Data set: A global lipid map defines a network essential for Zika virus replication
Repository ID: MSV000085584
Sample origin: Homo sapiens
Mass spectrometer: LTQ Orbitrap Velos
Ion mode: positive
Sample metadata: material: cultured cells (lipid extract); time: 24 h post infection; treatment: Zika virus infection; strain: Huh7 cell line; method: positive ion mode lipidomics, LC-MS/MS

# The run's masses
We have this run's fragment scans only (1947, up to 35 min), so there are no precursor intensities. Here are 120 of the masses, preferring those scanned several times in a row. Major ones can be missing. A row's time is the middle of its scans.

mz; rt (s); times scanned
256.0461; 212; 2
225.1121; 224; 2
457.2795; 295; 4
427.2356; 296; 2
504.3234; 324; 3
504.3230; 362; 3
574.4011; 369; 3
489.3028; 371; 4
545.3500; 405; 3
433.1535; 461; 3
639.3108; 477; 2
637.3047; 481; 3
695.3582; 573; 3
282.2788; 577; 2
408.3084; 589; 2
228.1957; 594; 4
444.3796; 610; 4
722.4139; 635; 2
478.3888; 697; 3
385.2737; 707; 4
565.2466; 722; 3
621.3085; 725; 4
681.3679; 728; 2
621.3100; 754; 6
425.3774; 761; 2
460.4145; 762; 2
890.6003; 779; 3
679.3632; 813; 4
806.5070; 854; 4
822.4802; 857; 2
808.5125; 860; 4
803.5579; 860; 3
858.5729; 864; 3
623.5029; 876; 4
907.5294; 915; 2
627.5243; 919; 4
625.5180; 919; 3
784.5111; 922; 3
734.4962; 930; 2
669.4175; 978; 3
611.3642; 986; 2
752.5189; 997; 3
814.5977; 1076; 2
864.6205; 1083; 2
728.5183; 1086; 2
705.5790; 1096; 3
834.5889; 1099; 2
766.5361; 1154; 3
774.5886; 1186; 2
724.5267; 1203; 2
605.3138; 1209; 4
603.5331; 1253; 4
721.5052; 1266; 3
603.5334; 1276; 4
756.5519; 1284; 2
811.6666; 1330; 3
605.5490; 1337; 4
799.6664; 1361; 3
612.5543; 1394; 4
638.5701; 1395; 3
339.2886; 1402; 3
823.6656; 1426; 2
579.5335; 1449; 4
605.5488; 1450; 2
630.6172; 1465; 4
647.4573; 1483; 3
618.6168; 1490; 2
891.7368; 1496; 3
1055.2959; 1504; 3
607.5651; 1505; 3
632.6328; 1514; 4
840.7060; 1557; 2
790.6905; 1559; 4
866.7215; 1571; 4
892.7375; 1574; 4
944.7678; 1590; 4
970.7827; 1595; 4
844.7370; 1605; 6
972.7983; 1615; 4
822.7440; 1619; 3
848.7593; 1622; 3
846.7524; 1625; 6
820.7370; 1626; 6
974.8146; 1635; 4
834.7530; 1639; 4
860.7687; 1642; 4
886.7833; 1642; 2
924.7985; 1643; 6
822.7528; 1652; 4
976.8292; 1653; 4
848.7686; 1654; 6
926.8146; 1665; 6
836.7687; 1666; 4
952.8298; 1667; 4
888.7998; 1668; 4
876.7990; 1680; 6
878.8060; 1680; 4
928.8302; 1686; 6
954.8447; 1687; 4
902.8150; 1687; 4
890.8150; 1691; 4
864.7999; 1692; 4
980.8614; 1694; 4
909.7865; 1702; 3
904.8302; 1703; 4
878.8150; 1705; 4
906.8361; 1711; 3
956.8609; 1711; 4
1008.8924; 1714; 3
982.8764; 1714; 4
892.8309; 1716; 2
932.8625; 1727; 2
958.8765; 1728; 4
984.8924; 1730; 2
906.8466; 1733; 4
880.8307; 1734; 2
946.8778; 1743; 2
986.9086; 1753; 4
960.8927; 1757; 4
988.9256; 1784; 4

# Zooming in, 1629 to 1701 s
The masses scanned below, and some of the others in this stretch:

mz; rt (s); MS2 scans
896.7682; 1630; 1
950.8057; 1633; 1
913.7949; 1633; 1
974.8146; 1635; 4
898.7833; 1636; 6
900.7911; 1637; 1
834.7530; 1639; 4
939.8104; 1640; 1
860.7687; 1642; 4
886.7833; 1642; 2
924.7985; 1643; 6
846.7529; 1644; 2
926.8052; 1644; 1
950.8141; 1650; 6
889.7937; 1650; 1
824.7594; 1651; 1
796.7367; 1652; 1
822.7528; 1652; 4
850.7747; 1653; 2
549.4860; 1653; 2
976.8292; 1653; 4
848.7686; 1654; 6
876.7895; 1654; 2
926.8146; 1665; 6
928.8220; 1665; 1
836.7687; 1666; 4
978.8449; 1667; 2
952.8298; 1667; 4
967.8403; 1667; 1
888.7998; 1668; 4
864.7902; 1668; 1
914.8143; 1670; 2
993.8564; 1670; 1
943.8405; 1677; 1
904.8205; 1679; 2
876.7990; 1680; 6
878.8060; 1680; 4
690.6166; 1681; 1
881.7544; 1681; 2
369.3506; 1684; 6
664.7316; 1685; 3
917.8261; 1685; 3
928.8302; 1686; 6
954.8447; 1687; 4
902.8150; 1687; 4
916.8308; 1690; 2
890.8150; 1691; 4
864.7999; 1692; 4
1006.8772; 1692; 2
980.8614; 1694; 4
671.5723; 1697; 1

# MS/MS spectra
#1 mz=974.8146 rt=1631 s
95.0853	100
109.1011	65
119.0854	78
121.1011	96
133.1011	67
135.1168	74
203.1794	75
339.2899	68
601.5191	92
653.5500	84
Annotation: Fragment formulas: 121.1011 C9H13+, 95.0853 C7H11+. Level 3: TG 60:9 | C63H104O6 | [M+NH4]+.

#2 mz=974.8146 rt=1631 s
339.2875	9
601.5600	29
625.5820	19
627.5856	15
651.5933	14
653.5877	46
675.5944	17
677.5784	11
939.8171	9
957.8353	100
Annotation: Fragment formulas: 653.5877 C44H77O3+, 651.5933 C41H79O5+, 627.5856 C46H75+. Composition C63H108NO6+; not identified further.

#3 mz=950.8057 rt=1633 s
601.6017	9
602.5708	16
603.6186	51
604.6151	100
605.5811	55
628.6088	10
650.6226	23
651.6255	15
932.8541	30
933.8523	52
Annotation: Ion formula probably C61H106NO6+. The selected precursor is its M+2 isotope peak.

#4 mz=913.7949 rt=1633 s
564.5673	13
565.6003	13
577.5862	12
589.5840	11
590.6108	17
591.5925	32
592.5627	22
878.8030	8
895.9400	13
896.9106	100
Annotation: Ion formula probably C57H105N2O6+. This ion alone may not settle the call.

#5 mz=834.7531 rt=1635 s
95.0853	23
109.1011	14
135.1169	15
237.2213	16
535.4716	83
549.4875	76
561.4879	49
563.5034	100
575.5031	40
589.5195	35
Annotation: Assigned product ions: 563.5034 C36H67O4+, 561.4879 C36H65O4+, 549.4875 C35H65O4+, 535.4716 C34H63O4+. Lipid: TG 49:2 (C52H96O6, [M+NH4]+).

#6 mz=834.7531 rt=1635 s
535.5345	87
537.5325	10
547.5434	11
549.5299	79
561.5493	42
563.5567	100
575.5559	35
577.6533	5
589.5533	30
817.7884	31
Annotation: Composition C52H100NO6+; not identified further. A better scan would help confirm this.

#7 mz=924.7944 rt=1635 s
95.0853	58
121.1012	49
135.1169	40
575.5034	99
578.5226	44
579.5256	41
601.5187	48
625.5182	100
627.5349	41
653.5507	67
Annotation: Fragment formulas: 653.5507 C43H73O4+, 625.5182 C41H69O4+, 575.5034 C37H67O4+. Ion formula probably C59H106NO6+.

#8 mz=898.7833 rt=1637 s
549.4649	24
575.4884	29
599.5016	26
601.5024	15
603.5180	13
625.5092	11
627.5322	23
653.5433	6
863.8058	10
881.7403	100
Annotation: Assigned ions: 627.5322 C41H71O4+, 599.5016 C39H67O4+. Ion formula probably C57H104NO6+.

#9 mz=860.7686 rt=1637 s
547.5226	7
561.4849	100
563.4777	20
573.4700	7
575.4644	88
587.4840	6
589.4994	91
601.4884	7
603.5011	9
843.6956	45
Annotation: Composition C54H102NO6+; not identified further. A better scan would help confirm this.

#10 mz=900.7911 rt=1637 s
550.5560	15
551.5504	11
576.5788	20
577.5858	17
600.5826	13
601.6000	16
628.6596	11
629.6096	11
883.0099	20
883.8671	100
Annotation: Ion formula probably C57H104NO6+. The selected precursor is its M+2 isotope peak.

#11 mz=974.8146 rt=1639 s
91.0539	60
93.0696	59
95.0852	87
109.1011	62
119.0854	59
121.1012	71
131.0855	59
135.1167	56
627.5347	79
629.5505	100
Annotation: Assigned product ions: 629.5505 C41H73O4+, 95.0852 C7H11+. Level 3: TG 60:9 | C63H104O6 | [M+NH4]+.

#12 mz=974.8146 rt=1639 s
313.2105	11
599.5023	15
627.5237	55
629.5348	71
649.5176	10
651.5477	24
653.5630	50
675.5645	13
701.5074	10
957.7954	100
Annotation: Fragment formulas: 653.5630 C47H73O+, 599.5023 C39H67O4+. Ion formula probably C63H108NO6+.

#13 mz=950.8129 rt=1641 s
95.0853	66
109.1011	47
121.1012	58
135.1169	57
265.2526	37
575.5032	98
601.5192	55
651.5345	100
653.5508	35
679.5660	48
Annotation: Peaks explained: 651.5345 C43H71O4+, 601.5192 C39H69O4+, 575.5032 C37H67O4+, 135.1169 C10H15+, 121.1012 C9H13+, 95.0853 C7H11+. Lipid: TG 58:7 (C61H104O6, [M+NH4]+).

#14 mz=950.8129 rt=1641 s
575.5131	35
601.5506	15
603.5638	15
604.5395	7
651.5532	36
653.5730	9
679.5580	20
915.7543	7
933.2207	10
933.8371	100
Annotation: Ion formula probably C61H108NO6+.

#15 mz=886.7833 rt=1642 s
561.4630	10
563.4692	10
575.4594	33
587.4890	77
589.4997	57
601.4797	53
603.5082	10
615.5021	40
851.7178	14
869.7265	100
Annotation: Ion formula probably C56H104NO6+.

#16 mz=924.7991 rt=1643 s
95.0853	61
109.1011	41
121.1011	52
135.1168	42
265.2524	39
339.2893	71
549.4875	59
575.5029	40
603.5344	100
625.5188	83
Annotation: Peaks explained: 625.5188 C41H69O4+, 603.5344 C39H71O4+. Level 3: TG 56:6 | C59H102O6 | [M+NH4]+.

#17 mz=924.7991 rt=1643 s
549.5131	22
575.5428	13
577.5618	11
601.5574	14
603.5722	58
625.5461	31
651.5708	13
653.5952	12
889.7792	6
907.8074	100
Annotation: Composition C59H106NO6+; not identified further. A better scan would help confirm this.

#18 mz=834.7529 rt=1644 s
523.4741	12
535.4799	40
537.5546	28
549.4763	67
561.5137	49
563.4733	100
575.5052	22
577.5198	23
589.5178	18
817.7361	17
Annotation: Assigned ions: 589.5178 C38H69O4+, 577.5198 C37H69O4+. Composition C52H100NO6+; not identified further.

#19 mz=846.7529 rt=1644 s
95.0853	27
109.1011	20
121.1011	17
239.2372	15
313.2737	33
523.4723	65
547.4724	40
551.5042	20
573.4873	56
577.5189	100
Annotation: triacylglycerol; TG 50:3; C53H96O6; [M+NH4]+.

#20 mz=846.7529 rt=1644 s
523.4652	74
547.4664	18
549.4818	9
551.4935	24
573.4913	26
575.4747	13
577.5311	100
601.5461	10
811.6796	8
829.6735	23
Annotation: Composition C53H100NO6+; not identified further.

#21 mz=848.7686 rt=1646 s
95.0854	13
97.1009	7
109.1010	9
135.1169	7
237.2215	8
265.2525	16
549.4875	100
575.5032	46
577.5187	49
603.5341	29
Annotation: Assigned ions: 603.5341 C39H71O4+, 577.5187 C37H69O4+, 575.5032 C37H67O4+, 549.4875 C35H65O4+, 265.2525 C18H33O+, 95.0854 C7H11+. triacylglycerol; TG 50:2; C53H98O6; [M+NH4]+.

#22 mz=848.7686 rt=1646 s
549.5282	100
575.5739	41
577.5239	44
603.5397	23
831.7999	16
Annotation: Ion formula probably C53H102NO6+. A better scan would help confirm this.

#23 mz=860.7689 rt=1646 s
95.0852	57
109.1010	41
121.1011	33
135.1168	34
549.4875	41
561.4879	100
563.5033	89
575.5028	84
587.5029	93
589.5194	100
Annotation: Fragments: 589.5194 C38H69O4+, 587.5029 C38H67O4+, 575.5028 C37H67O4+, 563.5033 C36H67O4+, 561.4879 C36H65O4+, 95.0852 C7H11+. Level 3: TG 51:3 | C54H98O6 | [M+NH4]+.

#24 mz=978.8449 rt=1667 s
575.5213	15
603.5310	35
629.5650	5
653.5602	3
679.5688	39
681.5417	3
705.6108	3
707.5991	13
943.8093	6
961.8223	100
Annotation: Fragments: 961.8223 C63H109O6+, 943.8093 C63H107O5+, 707.5991 C47H79O4+. Lipid: TG 60:7 (C63H108O6, [M+NH4]+). Sum composition; the individual chains are not resolved.

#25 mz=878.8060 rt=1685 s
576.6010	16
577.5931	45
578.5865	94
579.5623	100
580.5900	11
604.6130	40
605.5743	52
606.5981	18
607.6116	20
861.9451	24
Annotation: Ion formula probably C55H106NO6+. Likely class: Glycerolipids. The selected precursor is its M+2 isotope peak.

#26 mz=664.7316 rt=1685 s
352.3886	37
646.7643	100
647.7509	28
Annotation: Likely inorganic or metal-containing ion.

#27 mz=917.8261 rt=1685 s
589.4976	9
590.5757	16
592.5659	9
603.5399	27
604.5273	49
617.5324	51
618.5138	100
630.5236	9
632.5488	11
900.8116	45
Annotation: Ion formula probably C57H109N2O6+. This ion alone may not settle the call.

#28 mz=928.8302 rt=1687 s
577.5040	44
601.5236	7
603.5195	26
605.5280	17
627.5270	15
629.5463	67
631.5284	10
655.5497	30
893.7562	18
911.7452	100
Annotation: Composition C59H110NO6+; not identified further.

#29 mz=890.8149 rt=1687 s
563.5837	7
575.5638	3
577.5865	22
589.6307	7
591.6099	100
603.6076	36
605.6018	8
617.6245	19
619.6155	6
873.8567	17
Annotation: Fragment formulas: 617.6245 C42H81O2+, 603.6076 C41H79O2+. Ion formula probably C56H108NO6+.

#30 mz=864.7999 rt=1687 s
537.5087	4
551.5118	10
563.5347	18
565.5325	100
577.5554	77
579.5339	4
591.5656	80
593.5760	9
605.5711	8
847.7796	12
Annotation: Peaks explained: 579.5339 C37H71O4+, 577.5554 C38H73O3+. Ion formula probably C54H106NO6+.

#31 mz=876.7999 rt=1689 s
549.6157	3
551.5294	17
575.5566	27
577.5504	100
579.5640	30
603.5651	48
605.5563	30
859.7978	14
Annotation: Composition C55H106NO6+; not identified further. A better scan would help confirm this.

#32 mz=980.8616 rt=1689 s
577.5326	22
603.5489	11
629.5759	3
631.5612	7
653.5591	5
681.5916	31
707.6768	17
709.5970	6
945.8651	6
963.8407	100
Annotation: Assigned ions: 603.5489 C43H71O+, 577.5326 C41H69O+. Ion formula probably C63H114NO6+.

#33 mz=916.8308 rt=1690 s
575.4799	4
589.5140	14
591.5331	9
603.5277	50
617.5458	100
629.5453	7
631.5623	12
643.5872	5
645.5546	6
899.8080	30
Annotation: Composition C58H110NO6+; not identified further. A better scan would help confirm this.

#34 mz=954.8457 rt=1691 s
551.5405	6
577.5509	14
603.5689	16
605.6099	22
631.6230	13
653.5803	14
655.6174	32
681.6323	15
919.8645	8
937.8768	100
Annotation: Ion formula probably C61H112NO6+. A better scan would help confirm this.

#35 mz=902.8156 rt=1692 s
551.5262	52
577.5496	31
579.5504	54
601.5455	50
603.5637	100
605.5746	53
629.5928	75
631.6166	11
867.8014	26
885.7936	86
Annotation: Composition C57H108NO6+; not identified further.

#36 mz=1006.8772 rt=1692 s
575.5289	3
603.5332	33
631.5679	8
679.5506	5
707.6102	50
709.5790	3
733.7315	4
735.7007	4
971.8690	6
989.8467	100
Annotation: Composition C65H116NO6+; not identified further.

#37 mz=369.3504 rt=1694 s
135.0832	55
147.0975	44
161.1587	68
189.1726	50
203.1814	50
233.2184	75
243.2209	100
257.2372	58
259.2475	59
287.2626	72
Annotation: Ion formula probably C27H45+. A better scan would help confirm this. Some main peaks are unassigned, so the spectrum may be mixed.

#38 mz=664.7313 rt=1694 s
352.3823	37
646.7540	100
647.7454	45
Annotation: Likely inorganic or metal-containing ion.

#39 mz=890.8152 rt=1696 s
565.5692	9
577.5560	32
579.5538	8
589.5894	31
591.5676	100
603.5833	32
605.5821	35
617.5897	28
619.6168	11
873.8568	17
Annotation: Peaks explained: 589.5894 C40H77O2+, 577.5560 C38H73O3+. Ion formula probably C56H108NO6+.

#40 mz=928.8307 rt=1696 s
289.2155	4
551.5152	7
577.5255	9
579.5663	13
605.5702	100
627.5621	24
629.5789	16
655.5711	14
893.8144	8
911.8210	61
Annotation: Ion formula probably C59H110NO6+.

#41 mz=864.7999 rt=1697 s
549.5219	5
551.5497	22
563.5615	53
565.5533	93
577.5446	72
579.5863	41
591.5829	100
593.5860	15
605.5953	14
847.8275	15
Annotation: Fragments: 565.5533 C37H73O3+, 549.5219 C36H69O3+. Ion formula probably C54H106NO6+.

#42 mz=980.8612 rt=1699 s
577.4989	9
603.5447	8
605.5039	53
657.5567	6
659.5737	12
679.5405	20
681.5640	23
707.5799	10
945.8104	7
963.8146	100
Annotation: Ion formula probably C63H114NO6+. Some main peaks are unassigned, so the spectrum may be mixed.

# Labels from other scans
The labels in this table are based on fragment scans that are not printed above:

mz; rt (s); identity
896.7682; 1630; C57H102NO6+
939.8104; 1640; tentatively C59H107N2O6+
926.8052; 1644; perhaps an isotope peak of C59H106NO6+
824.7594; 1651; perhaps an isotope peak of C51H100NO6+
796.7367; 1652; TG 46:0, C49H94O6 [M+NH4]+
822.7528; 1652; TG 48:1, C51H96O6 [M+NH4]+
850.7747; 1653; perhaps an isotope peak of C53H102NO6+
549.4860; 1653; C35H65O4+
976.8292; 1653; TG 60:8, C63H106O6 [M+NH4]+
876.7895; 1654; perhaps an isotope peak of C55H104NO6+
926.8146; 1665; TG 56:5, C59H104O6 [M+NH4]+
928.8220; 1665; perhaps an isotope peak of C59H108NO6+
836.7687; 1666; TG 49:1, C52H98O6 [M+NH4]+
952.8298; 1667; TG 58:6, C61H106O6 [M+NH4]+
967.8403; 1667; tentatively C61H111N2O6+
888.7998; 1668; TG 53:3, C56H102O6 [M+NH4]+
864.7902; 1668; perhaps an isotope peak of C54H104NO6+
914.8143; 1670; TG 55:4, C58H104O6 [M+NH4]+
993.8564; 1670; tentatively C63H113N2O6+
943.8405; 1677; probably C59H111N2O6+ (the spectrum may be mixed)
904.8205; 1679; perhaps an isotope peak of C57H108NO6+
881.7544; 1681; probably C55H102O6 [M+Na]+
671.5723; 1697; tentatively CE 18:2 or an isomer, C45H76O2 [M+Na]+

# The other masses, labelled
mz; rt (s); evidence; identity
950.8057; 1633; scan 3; perhaps an isotope peak of C61H106NO6+
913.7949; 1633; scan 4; tentatively C57H105N2O6+
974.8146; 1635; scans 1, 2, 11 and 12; TG 60:9, C63H104O6 [M+NH4]+
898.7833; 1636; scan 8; tentatively C57H104NO6+
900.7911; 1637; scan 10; perhaps an isotope peak of C57H104NO6+
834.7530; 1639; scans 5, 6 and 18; TG 49:2, C52H96O6 [M+NH4]+
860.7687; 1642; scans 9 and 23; TG 51:3, C54H98O6 [M+NH4]+
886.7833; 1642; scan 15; tentatively C56H104NO6+
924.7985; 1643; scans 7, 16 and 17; TG 56:6, C59H102O6 [M+NH4]+
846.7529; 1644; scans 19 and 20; TG 50:3, C53H96O6 [M+NH4]+
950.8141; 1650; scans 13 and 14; TG 58:7, C61H104O6 [M+NH4]+
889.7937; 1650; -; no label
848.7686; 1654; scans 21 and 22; TG 50:2, C53H98O6 [M+NH4]+
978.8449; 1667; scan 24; TG 60:7, C63H108O6 [M+NH4]+
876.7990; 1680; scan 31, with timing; probably [M+NH4]+ of the molecule that gives 881.7544 (C55H102O6)
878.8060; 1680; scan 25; perhaps an isotope peak of C55H106NO6+
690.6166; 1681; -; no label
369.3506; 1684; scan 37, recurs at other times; tentatively C27H45+ (the spectrum may be mixed) (perhaps background, or a peak's tail)
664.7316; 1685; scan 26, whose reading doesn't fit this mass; no label
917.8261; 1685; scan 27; tentatively C57H109N2O6+
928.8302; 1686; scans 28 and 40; probably C59H110NO6+
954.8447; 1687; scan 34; tentatively C61H112NO6+
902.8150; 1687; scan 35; probably C57H108NO6+
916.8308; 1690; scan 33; probably C58H110NO6+
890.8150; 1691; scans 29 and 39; tentatively C56H108NO6+
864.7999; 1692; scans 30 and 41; tentatively C54H106NO6+
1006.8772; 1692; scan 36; probably C65H116NO6+
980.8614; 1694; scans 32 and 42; tentatively C63H114NO6+

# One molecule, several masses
- At 1681 s, 2 masses probably come from one molecule, C55H102O6: 881.7544 [M+Na]+ and 876.7990 [M+NH4]+.